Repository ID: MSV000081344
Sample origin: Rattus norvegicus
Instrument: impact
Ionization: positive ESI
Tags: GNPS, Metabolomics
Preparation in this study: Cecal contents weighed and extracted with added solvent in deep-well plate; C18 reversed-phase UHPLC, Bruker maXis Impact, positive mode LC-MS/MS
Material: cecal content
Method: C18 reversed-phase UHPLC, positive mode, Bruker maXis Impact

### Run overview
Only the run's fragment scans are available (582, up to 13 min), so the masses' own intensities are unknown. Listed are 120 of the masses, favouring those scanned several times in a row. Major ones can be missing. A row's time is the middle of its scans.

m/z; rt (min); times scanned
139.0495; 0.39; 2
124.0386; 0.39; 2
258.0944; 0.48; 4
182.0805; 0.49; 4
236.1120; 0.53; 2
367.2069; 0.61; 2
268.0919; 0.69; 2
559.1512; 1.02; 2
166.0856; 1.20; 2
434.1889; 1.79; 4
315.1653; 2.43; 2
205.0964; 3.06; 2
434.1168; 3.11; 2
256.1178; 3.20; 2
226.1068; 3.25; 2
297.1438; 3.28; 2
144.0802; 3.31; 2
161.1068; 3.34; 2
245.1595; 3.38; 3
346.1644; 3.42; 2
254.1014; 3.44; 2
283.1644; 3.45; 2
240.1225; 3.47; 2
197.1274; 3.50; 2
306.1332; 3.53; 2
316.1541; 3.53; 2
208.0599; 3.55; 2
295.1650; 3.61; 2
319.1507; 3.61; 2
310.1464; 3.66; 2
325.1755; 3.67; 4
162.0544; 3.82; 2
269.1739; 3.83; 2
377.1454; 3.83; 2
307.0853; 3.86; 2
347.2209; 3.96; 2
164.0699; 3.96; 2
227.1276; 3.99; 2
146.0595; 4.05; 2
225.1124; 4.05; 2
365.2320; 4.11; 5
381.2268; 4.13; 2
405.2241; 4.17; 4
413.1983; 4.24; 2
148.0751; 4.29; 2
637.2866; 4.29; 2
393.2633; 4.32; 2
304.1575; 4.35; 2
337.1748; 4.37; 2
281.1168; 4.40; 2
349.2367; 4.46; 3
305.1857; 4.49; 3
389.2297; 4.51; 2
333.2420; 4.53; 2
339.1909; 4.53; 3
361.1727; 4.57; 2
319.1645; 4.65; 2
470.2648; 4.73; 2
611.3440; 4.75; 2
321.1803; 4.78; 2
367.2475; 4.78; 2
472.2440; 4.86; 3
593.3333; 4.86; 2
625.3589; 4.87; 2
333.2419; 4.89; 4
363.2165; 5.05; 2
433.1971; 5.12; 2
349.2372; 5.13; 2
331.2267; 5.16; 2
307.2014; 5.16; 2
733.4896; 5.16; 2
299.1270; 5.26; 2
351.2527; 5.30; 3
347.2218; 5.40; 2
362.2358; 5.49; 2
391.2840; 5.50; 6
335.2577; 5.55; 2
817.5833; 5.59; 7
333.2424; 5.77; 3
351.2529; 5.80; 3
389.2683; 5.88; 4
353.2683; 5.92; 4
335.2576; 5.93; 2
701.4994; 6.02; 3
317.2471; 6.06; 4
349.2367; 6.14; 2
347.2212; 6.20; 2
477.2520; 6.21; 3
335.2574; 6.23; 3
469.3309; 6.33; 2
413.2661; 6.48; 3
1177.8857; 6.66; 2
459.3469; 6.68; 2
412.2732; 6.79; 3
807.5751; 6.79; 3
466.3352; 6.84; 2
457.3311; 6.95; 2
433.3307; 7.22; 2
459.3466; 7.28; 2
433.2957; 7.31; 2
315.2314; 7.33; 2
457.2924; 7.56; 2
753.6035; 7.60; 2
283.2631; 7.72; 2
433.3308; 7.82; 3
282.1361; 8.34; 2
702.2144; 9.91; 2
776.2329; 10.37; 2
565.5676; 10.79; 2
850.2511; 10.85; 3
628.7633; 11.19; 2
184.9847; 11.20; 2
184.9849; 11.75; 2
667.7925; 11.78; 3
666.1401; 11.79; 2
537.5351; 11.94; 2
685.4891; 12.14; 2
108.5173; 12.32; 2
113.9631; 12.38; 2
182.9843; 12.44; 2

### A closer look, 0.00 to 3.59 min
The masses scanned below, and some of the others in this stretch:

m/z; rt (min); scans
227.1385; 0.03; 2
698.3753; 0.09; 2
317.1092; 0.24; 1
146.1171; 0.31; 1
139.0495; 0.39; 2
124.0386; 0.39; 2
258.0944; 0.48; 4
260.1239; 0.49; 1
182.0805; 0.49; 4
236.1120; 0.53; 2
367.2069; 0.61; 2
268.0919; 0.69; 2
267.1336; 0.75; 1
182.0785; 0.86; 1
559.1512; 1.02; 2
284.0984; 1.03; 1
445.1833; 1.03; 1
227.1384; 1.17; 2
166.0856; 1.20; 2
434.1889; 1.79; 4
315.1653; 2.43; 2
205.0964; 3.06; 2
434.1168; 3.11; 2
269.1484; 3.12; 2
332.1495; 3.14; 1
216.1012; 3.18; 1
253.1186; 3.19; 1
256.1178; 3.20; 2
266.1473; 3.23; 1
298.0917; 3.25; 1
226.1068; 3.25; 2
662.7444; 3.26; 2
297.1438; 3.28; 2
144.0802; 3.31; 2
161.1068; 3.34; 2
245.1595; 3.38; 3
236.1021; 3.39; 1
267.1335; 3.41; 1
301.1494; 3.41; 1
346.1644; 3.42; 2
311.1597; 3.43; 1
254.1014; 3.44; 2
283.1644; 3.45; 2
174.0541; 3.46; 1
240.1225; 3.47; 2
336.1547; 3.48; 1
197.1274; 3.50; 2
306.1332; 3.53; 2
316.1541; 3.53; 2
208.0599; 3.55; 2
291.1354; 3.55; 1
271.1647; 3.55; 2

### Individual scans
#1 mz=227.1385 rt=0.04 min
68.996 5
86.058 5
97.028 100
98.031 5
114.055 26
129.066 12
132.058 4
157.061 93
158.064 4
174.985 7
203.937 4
Likely formula C11H18N2O3 ([M+H]+, ion C11H19N2O3+). Class: Azolidines.
Fragment ions:
  68.996 C3HO2+ (C8H18N2O lost)
  97.028 C5H5O2+ (C6H14N2O lost)
  114.055 C5H8NO2+ (C6H11NO lost)
  129.066 C5H9N2O2+ (C6H10O lost)
  157.061 C6H9N2O3+ (C5H10 lost)

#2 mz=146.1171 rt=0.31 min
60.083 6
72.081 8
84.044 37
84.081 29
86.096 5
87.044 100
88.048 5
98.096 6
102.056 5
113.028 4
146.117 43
The ion is C7H16NO2+. Class: Organonitrogen compounds.
Fragment ions:
  72.081 C4H10N+ (C3H6O2 lost)
  84.044 C4H6NO+
  84.081 C5H10N+ (C2H6O2 lost)
  86.096 C5H12N+ (C2H4O2 lost)
  87.044 C4H7O2+ (C3H9N lost)
  98.096 C6H12N+ (CH4O2 lost)
  146.117 C7H16NO2+ (precursor)

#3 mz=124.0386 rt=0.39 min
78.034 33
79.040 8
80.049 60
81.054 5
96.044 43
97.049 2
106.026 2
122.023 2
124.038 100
The ion is C6H6NO2+. Class: Pyridines and derivatives.
Fragment ions:
  78.034 C5H4N+ (CH2O2 lost)
  80.049 C5H6N+ (CO2 lost)
  96.044 C5H6NO+ (CO lost)
  124.038 C6H6NO2+ (precursor)

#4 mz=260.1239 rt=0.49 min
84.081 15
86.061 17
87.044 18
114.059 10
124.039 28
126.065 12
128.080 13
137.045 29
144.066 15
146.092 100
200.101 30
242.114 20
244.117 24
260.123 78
The ion is C10H18N3O5+.
Fragment ions:
  84.081 C5H10N+ (C5H8N2O5 lost)
  87.044 C4H7O2+ (C6H11N3O3 lost)
  124.039 C6H6NO2+ (C4H12N2O3 lost)
  126.065 C5H8N3O+ (C5H10O4 lost)
  128.080 C5H10N3O+ (C5H8O4 lost)
  144.066 C6H10NO3+ (C4H8N2O2 lost)
  146.092 C5H12N3O2+ (C5H6O3 lost)
  200.101 C8H14N3O3+ (C2H4O2 lost)
  242.114 C10H16N3O4+ (H2O lost)
  260.123 C10H18N3O5+ (precursor)

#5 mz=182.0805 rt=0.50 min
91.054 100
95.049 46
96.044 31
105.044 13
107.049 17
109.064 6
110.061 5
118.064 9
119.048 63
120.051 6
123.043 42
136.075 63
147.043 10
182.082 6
C9H11NO3, seen as [M+H]+. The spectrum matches Tyrosine, NC(Cc1ccc(O)cc1)C(=O)O (MSI level 2). A positional isomer or stereoisomer could give the same spectrum.
Fragment ions:
  91.054 C7H7+ benzyl/tropylium
  95.049 C6H7O+ (C3H5NO2 lost)
  107.049 C7H7O+ hydroxybenzyl
  109.064 C7H9O+ (C2H3NO2 lost)
  118.064 C8H8N+ (CH2O2 + H2O lost)
  119.048 C8H7O+ (CH5NO2 lost)
  123.043 C7H7O2+ (C2H5NO lost)
  136.075 C8H10NO+ tyrosine immonium
  147.043 C9H7O2+ (H2O + NH3 lost)
  182.082 C9H12NO3+ (precursor)

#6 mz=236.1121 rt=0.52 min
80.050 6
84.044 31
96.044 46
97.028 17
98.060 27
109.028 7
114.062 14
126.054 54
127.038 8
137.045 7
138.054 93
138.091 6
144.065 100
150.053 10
[M+H]+ of C9H17NO6; best candidate, uncertain: Methyl 2-acetamido-2-deoxy-glucopyranoside, COC1OC(CO)C(O)C(O)C1NC(C)=O. Class: Organooxygen compounds.
Chance of each structure for C9H17NO6 [M+H]+:
  0.53 Methyl 2-acetamido-2-deoxy-glucopyranoside, COC1OC(CO)C(O)C(O)C1NC(C)=O
  0.12 COC1C(O)C(CO)OC(O)C1NC(C)=O
  0.35 something else
Fragment ions:
  80.050 C5H6N+
  84.044 C4H6NO+ (C5H12O5 lost)
  96.044 C5H6NO+
  97.028 C5H5O2+
  98.060 C5H8NO+ (C4H10O5 lost)
  109.028 C6H5O2+
  126.054 C6H8NO2+
  127.038 C6H7O3+
  138.054 C7H8NO2+
  138.091 C8H12NO+
  144.065 C6H10NO3+ (C3H8O3 lost)
  150.053 C8H8NO2+

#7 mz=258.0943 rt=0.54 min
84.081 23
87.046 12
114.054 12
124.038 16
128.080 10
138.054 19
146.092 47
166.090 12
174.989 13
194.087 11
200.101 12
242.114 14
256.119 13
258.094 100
Appears at about the same time as scan 6, and together they fit one molecule, C9H17NO6, as [M+H]+ there and [M+Na]+ here. So this ion is probably C9H17NNaO6+.

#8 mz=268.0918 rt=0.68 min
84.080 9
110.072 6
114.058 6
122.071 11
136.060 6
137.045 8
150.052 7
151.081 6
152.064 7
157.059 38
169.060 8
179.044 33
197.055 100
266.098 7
Likely formula C11H13N3O5 ([M+H]+, ion C11H14N3O5+).
Fragment ions:
  84.080 C5H10N+ (C6H4N2O5 lost)
  122.071 C6H8N3+ (C5H6O5 lost)
  136.060 C4H10NO4+ (C7H4N2O lost)
  157.059 C6H9N2O3+ (C5H5NO2 lost)
  169.060 C7H9N2O3+ (C4H5NO2 lost)
  179.044 C8H7N2O3+ (C3H7NO2 lost)
  197.055 C8H9N2O4+ (C3H5NO lost)

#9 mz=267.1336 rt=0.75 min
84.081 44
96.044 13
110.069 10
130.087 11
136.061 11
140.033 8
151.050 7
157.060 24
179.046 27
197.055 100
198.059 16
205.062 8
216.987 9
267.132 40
Ion formula probably C13H19N2O4+. This spectrum alone may not be enough to confirm it.
Fragment ions:
  84.081 C5H10N+ (C8H9NO4 lost)
  96.044 C5H6NO+ (C8H13NO3 lost)
  136.061 C4H10NO4+ (C9H9N lost)
  140.033 C6H6NO3+ (C7H13NO lost)
  151.050 C7H7N2O2+ (C6H12O2 lost)
  157.060 C6H9N2O3+ (C7H10O lost)
  179.046 C8H7N2O3+ (C5H12O lost)
  197.055 C8H9N2O4+ (C5H10 lost)
  267.132 C13H19N2O4+ (precursor)

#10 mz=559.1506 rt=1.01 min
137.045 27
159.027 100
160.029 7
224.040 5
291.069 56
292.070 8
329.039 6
The ion is C20H24N8NaO10+. Class: Purine nucleosides.
Fragment ions:
  137.045 C5H5N4O+
  159.027 C5H4N4NaO+

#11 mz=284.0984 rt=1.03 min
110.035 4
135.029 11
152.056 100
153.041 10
Likely formula C10H13N5O5 ([M+H]+, ion C10H14N5O5+).
Chance of each structure for C10H13N5O5 [M+H]+:
  0.43 Guanosine, Nc1nc2c(ncn2C2OC(CO)C(O)C2O)c(=O)[nH]1
  0.57 something else
Fragment ions:
  135.029 C5H3N4O+ (C5H11NO4 lost)
  152.056 C5H6N5O+ (C5H8O4 lost)
  153.041 C5H5N4O2+ (C5H9NO3 lost)

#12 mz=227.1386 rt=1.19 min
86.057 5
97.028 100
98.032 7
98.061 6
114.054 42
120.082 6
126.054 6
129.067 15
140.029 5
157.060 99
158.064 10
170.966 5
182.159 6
Likely formula C11H18N2O3 ([M+H]+, ion C11H19N2O3+). Class: Azolidines.
Fragment ions:
  97.028 C5H5O2+ (C6H14N2O lost)
  98.061 C5H8NO+ (C6H11NO2 lost)
  114.054 C5H8NO2+ (C6H11NO lost)
  126.054 C6H8NO2+ (C5H11NO lost)
  157.060 C6H9N2O3+ (C5H10 lost)

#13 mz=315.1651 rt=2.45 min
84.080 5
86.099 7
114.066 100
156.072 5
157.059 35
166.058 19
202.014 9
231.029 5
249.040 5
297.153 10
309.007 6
Losses from the precursor: H2O to 297.153. By mass alone: 84.080 C5H10N+. No formula scored well. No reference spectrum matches.

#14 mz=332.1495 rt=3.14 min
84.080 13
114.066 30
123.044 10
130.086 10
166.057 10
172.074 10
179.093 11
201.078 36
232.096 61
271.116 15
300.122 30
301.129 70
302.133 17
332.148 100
Ion formula probably C18H22NO5+.
Fragment ions:
  84.080 C5H10N+
  123.044 C7H7O2+
  130.086 C6H12NO2+
  172.074 C11H10NO+ (C7H12O4 lost)
  179.093 C10H13NO2+•
  201.078 C12H11NO2+•
  232.096 C13H14NO3+ (C5H8O2 lost)
  300.122 C17H18NO4+ (CH4O lost)
  301.129 C17H19NO4+•
  332.148 C18H22NO5+ (precursor)

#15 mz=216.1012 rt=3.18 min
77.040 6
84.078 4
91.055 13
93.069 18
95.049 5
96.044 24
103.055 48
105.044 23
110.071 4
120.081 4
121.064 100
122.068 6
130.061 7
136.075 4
Likely formula C13H13NO2 ([M+H]+, ion C13H14NO2+).
Fragment ions:
  91.055 C7H7+ (C6H7NO2 lost)
  93.069 C7H9+ (C6H5NO2 lost)
  95.049 C6H7O+ (C7H7NO lost)
  96.044 C5H6NO+ (C8H8O lost)
  103.055 C8H7+ (C5H7NO2 lost)
  121.064 C8H9O+ (C5H5NO lost)

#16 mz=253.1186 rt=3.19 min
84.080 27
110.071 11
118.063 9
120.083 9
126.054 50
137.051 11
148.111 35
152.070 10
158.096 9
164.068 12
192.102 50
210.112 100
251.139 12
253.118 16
Losses from the precursor: HNCO to 210.112. By mass alone: 148.111 C10H14N+, 84.080 C5H10N+. Possible markers: 84.080 (lysine or pipecolate immonium). Ranked ion formulas (unconfirmed): C12H17N2O4+ 0.22. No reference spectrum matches.

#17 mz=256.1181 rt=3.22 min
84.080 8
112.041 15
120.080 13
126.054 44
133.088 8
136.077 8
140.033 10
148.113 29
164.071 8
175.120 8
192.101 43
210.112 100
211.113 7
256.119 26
Ion formula probably C12H18NO5+. Class: Carboxylic acids and derivatives.
Fragment ions:
  84.080 C5H10N+ (C7H8O5 lost)
  120.080 C8H10N+ (C4H8O5 lost)
  126.054 C6H8NO2+ (C6H10O3 lost)
  140.033 C6H6NO3+ (C6H12O2 lost)
  192.101 C11H14NO2+ (CH2O2 + H2O lost)
  210.112 C11H16NO3+ (CH2O2 lost)
  256.119 C12H18NO5+ (precursor)

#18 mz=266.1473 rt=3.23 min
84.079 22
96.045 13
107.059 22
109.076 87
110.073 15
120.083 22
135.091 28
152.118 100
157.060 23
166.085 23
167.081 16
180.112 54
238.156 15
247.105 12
By mass alone: 109.076 C6H9N2+, 96.045 C5H6NO+, 84.079 C5H10N+. Possible markers: 84.079 (lysine or pipecolate immonium). No formula scored well. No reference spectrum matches.

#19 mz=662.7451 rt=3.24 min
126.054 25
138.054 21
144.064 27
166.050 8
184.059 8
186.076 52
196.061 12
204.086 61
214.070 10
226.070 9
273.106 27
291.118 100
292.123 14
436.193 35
By mass alone: 144.064 C6H10NO3+. No formula scored well. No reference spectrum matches.

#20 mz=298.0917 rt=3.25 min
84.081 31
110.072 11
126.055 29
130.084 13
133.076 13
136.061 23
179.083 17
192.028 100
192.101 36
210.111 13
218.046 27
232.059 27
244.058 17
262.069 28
Ion formula probably C13H16NO7+.
Fragment ions:
  84.081 C5H10N+
  126.055 C6H8NO2+ (C7H8O5 lost)
  136.061 C4H10NO4+ (C9H6O3 lost)
  192.028 C9H6NO4+ (C4H10O3 lost)
  192.101 C11H14NO2+ (C2H2O5 lost)
  210.111 C11H16NO3+ (C2O4 lost)
  232.059 C12H10NO4+
  244.058 C13H10NO4+ (3 H2O lost)
  262.069 C13H12NO5+ (2 H2O lost)

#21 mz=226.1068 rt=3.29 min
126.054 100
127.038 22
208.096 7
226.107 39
Likely formula C11H15NO4 ([M+H]+, ion C11H16NO4+).
Chance of each structure for C11H15NO4 [M+H]+:
  0.22 5-(3-hydroxy-2-methyl-4-oxo-1-pyridinyl)pentanoic acid, Cc1c(O)c(=O)ccn1CCCCC(=O)O
  0.78 something else
Fragment ions:
  126.054 C6H8NO2+ (C5H8O2 lost)
  127.038 C6H7O3+ (C5H9NO lost)
  208.096 C11H14NO3+ (H2O lost)
  226.107 C11H16NO4+ (precursor)

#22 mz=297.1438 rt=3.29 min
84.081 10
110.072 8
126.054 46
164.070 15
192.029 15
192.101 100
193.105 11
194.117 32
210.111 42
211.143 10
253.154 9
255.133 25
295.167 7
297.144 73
Likely formula C14H20N2O5 ([M+H]+, ion C14H21N2O5+).
Chance of each structure for C14H20N2O5 [M+H]+:
  0.07 CC(=O)NC(CCCCn1cc(O)c(=O)cc1C)C(=O)O (in silico)
  0.05 CC(=O)NC(CCCCn1ccc(=O)c(O)c1C)C(=O)O (in silico)
  0.04 CC(=O)NC(CCCCNCC(=O)c1ccco1)C(=O)O (in silico)
  0.84 something else
Fragment ions:
  84.081 C5H10N+
  126.054 C6H8NO2+ (C8H13NO3 lost)
  164.070 C9H10NO2+ (C5H11NO3 lost)
  192.101 C11H14NO2+ (C3H7NO3 lost)
  194.117 C11H16NO2+ (C3H5NO3 lost)
  210.111 C11H16NO3+ (C3H5NO2 lost)
  211.143 C11H19N2O2+ (C3H2O3 lost)
  253.154 C13H21N2O3+ (CO2 lost)
  255.133 C12H19N2O4+ (C2H2O lost)
  297.144 C14H21N2O5+ (precursor)

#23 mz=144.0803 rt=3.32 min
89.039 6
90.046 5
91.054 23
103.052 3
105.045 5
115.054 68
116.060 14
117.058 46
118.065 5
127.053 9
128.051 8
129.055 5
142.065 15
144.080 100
The ion is C10H10N+. Class: Indoles and derivatives.
Fragment ions:
  89.039 C7H5+ (C3H5N lost)
  91.054 C7H7+ (C3H3N lost)
  115.054 C9H7+ (CH3N lost)
  118.065 C8H8N+ (C2H2 lost)
  127.053 C10H7+ (NH3 lost)
  144.080 C10H10N+ (precursor)

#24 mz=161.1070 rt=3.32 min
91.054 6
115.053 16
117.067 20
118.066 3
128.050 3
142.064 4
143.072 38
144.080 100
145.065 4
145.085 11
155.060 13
Likely Tryptamine, NCCc1c[nH]c2ccccc12 (C10H12N2, [M+H]+).
Chance of each structure for C10H12N2 [M+H]+:
  0.83 Tryptamine, NCCc1c[nH]c2ccccc12
  0.17 something else
Fragment ions:
  91.054 C7H7+ (C3H6N2 lost)
  115.053 C9H7+ (CH6N2 lost)
  143.072 C10H9N+•
  144.080 C10H10N+ (NH3 lost)

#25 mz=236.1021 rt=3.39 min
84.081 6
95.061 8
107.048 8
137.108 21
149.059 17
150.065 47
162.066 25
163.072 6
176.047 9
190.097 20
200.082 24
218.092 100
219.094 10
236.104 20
Likely formula C11H13N3O3 ([M+H]+, ion C11H14N3O3+). Class: Carboxylic acids and derivatives.
Chance of each structure for C11H13N3O3 [M+H]+:
  0.18 O=C(O)CCCNc1nc2ccc(O)cc2[nH]1 (in silico)
  0.82 something else
Fragment ions:
  84.081 C5H10N+ (C6H4N2O3 lost)
  95.061 C5H7N2+ (C6H7NO3 lost)
  107.048 C7H7O+ (C4H7N3O2 lost)
  149.059 C9H9O2+ (C2H5N3O lost)
  150.065 C7H8N3O+ (C4H6O2 lost)
  162.066 C8H8N3O+ (C3H6O2 lost)
  190.097 C10H12N3O+ (CH2O2 lost)
  200.082 C11H10N3O+ (2 H2O lost)
  218.092 C11H12N3O2+ (H2O lost)
  236.104 C11H14N3O3+ (precursor)

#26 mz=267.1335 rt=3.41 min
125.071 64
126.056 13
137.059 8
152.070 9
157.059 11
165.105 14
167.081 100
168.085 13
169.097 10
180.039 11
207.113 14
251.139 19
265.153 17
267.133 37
Ion formula probably C13H19N2O4+. Another ion of the same compound would help confirm this.
Fragment ions:
  125.071 C6H9N2O+ (C7H10O3 lost)
  137.059 C8H9O2+ (C5H10N2O2 lost)
  152.070 C8H10NO2+ (C5H9NO2 lost)
  167.081 C8H11N2O2+ (C5H8O2 lost)
  169.097 C8H13N2O2+ (C5H6O2 lost)
  207.113 C11H15N2O2+ (C2H4O2 lost)
  267.133 C13H19N2O4+ (precursor)

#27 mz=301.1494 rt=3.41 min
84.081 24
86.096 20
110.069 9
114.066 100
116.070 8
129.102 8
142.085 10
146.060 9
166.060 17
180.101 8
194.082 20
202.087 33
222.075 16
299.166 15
By mass alone: 129.102 C6H13N2O+, 116.070 C5H10NO2+, 86.096 C5H12N+, 84.081 C5H10N+. Possible markers: 86.096 (leucine or isoleucine immonium), 84.081 (lysine or pipecolate immonium). No formula scored well. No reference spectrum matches.

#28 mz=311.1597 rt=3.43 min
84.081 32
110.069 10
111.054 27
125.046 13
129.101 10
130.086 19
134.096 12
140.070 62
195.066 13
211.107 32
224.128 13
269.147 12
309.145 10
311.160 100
Likely formula C15H22N2O5 ([M+H]+, ion C15H23N2O5+).
Fragment ions:
  84.081 C5H10N+
  111.054 C5H7N2O+
  125.046 C6H7NO2+•
  129.101 C6H13N2O+ (C9H10O4 lost)
  130.086 C6H12NO2+ (C9H11NO3 lost)
  134.096 C9H12N+ (C6H11NO5 lost)
  140.070 C7H10NO2+ (C8H13NO3 lost)
  195.066 C13H9NO+•
  211.107 C10H15N2O3+ (C5H8O2 lost)
  224.128 C12H18NO3+ (C3H5NO2 lost)
  311.160 C15H23N2O5+ (precursor)

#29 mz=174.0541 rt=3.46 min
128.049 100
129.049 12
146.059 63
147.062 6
The ion is C10H8NO2+. Class: Indoles and derivatives.
Fragment ions:
  128.049 C9H6N+ (CH2O2 lost)
  146.059 C9H8NO+ (CO lost)

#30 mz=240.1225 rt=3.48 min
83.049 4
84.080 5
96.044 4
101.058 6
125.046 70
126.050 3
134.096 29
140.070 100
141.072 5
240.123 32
Likely formula C12H17NO4 ([M+H]+, ion C12H18NO4+).
Fragment ions:
  84.080 C5H10N+ (C7H8O4 lost)
  101.058 C5H9O2+ (C7H9NO2 lost)
  125.046 C6H7NO2+•
  134.096 C9H12N+ (C3H6O4 lost)
  140.070 C7H10NO2+ (C5H8O2 lost)
  240.123 C12H18NO4+ (precursor)

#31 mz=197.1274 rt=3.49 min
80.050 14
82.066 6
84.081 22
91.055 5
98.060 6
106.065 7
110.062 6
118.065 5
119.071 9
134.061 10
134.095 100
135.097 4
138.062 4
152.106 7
[M+H]+ of C10H16N2O2; best candidate, uncertain: alpha-Amino-1H-pyrrole-1-hexanoic acid, NC(CCCCn1cccc1)C(=O)O. Class: Carboxylic acids and derivatives.
Chance of each structure for C10H16N2O2 [M+H]+:
  0.57 alpha-Amino-1H-pyrrole-1-hexanoic acid, NC(CCCCn1cccc1)C(=O)O
  0.05 2-amino-6-(1H-pyrrol-2-yl)hexanoic acid, NC(CCCCc1ccc[nH]1)C(=O)O
  0.38 something else
Fragment ions:
  80.050 C5H6N+ (C5H11NO2 lost)
  84.081 C5H10N+ (C5H7NO2 lost)
  98.060 C5H8NO+ (C5H9NO lost)
  106.065 C7H8N+ (C3H9NO2 lost)
  118.065 C8H8N+
  134.095 C9H12N+ (CH5NO2 lost)
  152.106 C9H14NO+ (CH3NO lost)

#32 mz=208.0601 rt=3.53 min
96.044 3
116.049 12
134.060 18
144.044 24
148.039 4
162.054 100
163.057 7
Likely formula C10H9NO4 ([M+H]+, ion C10H10NO4+). Class: Indoles and derivatives.
Chance of each structure for C10H9NO4 [M+H]+:
  0.14 2-(7-hydroxy-2-oxo-1,3-dihydroindol-3-yl)acetic acid, O=C(O)CC1C(=O)Nc2c(O)cccc21
  0.05 2-(6-hydroxy-2-oxo-1,3-dihydroindol-3-yl)acetic acid, O=C(O)CC1C(=O)Nc2cc(O)ccc21
  0.03 2-(5-hydroxy-2-oxo-1,3-dihydroindol-3-yl)acetic acid, O=C(O)CC1C(=O)Nc2ccc(O)cc21 (in silico)
  0.78 something else
Fragment ions:
  116.049 C8H6N+ (C2H4O4 lost)
  134.060 C8H8NO+ (C2H2O3 lost)
  144.044 C9H6NO+ (CH2O2 + H2O lost)
  162.054 C9H8NO2+ (CH2O2 lost)

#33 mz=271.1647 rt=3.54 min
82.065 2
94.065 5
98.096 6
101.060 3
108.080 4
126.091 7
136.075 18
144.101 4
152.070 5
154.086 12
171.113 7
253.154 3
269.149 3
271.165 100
Likely formula C13H22N2O4 ([M+H]+, ion C13H23N2O4+).
Chance of each structure for C13H22N2O4 [M+H]+:
  0.10 O=C(O)CCCCN=CCC=NCCCCC(=O)O (in silico)
  0.90 something else
Fragment ions:
  82.065 C5H8N+ (C8H15NO4 lost)
  94.065 C6H8N+ (C7H15NO4 lost)
  98.096 C6H12N+ (C7H11NO4 lost)
  101.060 C5H9O2+ (C8H14N2O2 lost)
  108.080 C7H10N+ (C6H13NO4 lost)
  126.091 C7H12NO+ (C6H11NO3 lost)
  136.075 C8H10NO+ (C5H13NO3 lost)
  144.101 C7H14NO2+ (C6H9NO2 lost)
  152.070 C8H10NO2+ (C5H13NO2 lost)
  154.086 C8H12NO2+ (C5H11NO2 lost)
  171.113 C8H15N2O2+ (C5H8O2 lost)
  253.154 C13H21N2O3+ (H2O lost)
  271.165 C13H23N2O4+ (precursor)

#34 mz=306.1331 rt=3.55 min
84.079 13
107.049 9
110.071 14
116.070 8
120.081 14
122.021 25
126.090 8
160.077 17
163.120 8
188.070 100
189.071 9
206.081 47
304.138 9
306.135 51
By mass alone: 120.081 C8H10N+, 116.070 C5H10NO2+. No formula scored well. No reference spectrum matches.

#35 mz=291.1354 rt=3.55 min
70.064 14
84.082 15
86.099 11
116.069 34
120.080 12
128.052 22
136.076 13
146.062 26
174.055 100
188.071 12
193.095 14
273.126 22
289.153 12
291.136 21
By mass alone: 136.076 C8H10NO+, 120.080 C8H10N+, 116.069 C5H10NO2+, 70.064 C4H8N+. No formula scored well. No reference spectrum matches.

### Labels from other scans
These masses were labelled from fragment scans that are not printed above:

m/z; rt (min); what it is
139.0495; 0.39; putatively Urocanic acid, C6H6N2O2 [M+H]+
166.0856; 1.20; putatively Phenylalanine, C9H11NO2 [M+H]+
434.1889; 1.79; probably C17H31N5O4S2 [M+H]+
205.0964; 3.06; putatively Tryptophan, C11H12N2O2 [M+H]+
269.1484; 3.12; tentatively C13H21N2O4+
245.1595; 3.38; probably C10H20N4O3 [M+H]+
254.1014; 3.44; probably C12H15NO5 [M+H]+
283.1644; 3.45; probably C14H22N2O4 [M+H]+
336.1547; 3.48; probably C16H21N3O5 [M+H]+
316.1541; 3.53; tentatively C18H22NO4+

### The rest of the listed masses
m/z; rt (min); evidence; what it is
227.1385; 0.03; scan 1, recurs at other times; probably C11H18N2O3 [M+H]+ (perhaps background, or a peak's tail)
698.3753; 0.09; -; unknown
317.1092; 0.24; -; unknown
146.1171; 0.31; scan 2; C7H16NO2+
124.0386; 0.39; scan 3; C6H6NO2+
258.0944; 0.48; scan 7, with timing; probably [M+Na]+ of the molecule that gives 236.1120 (tentatively Methyl 2-acetamido-2-deoxy-glucopyranoside)
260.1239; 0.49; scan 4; C10H18N3O5+
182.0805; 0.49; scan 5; putatively Tyrosine, C9H11NO3 [M+H]+
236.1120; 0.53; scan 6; tentatively Methyl 2-acetamido-2-deoxy-glucopyranoside, C9H17NO6 [M+H]+
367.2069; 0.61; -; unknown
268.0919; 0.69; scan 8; probably C11H13N3O5 [M+H]+
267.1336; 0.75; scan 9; tentatively C13H19N2O4+
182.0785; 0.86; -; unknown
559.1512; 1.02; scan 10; C20H24N8NaO10+
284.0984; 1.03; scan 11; probably C10H13N5O5 [M+H]+
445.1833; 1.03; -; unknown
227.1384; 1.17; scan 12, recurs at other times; probably C11H18N2O3 [M+H]+ (perhaps background, or a peak's tail)
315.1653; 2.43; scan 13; unknown
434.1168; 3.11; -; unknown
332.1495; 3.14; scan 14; tentatively C18H22NO5+
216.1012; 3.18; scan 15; probably C13H13NO2 [M+H]+
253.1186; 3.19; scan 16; unknown
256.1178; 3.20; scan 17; tentatively C12H18NO5+
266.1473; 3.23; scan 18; unknown
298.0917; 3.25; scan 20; tentatively C13H16NO7+
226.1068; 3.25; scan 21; probably C11H15NO4 [M+H]+
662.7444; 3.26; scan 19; unknown
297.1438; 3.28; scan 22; probably C14H20N2O5 [M+H]+
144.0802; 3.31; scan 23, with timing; probably [M+H-NH3]+ of the molecule that gives 161.1068 (likely Tryptamine)
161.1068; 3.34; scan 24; likely Tryptamine, C10H12N2 [M+H]+
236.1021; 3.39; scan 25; probably C11H13N3O3 [M+H]+
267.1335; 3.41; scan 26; tentatively C13H19N2O4+
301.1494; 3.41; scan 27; unknown
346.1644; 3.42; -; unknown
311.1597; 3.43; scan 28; probably C15H22N2O5 [M+H]+
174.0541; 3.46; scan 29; C10H8NO2+
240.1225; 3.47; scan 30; probably C12H17NO4 [M+H]+
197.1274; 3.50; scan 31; tentatively alpha-Amino-1H-pyrrole-1-hexanoic acid, C10H16N2O2 [M+H]+
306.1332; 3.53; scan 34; unknown
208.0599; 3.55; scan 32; probably C10H9NO4 [M+H]+
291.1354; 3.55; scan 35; unknown
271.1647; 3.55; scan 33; probably C13H22N2O4 [M+H]+

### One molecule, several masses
- At 0.53 min, 2 masses probably come from one molecule, tentatively Methyl 2-acetamido-2-deoxy-glucopyranoside (C9H17NO6): 236.1120 [M+H]+ and 258.0944 [M+Na]+.
- At 3.34 min, 2 masses probably come from one molecule, likely Tryptamine (C10H12N2): 161.1068 [M+H]+ and 144.0802 [M+H-NH3]+.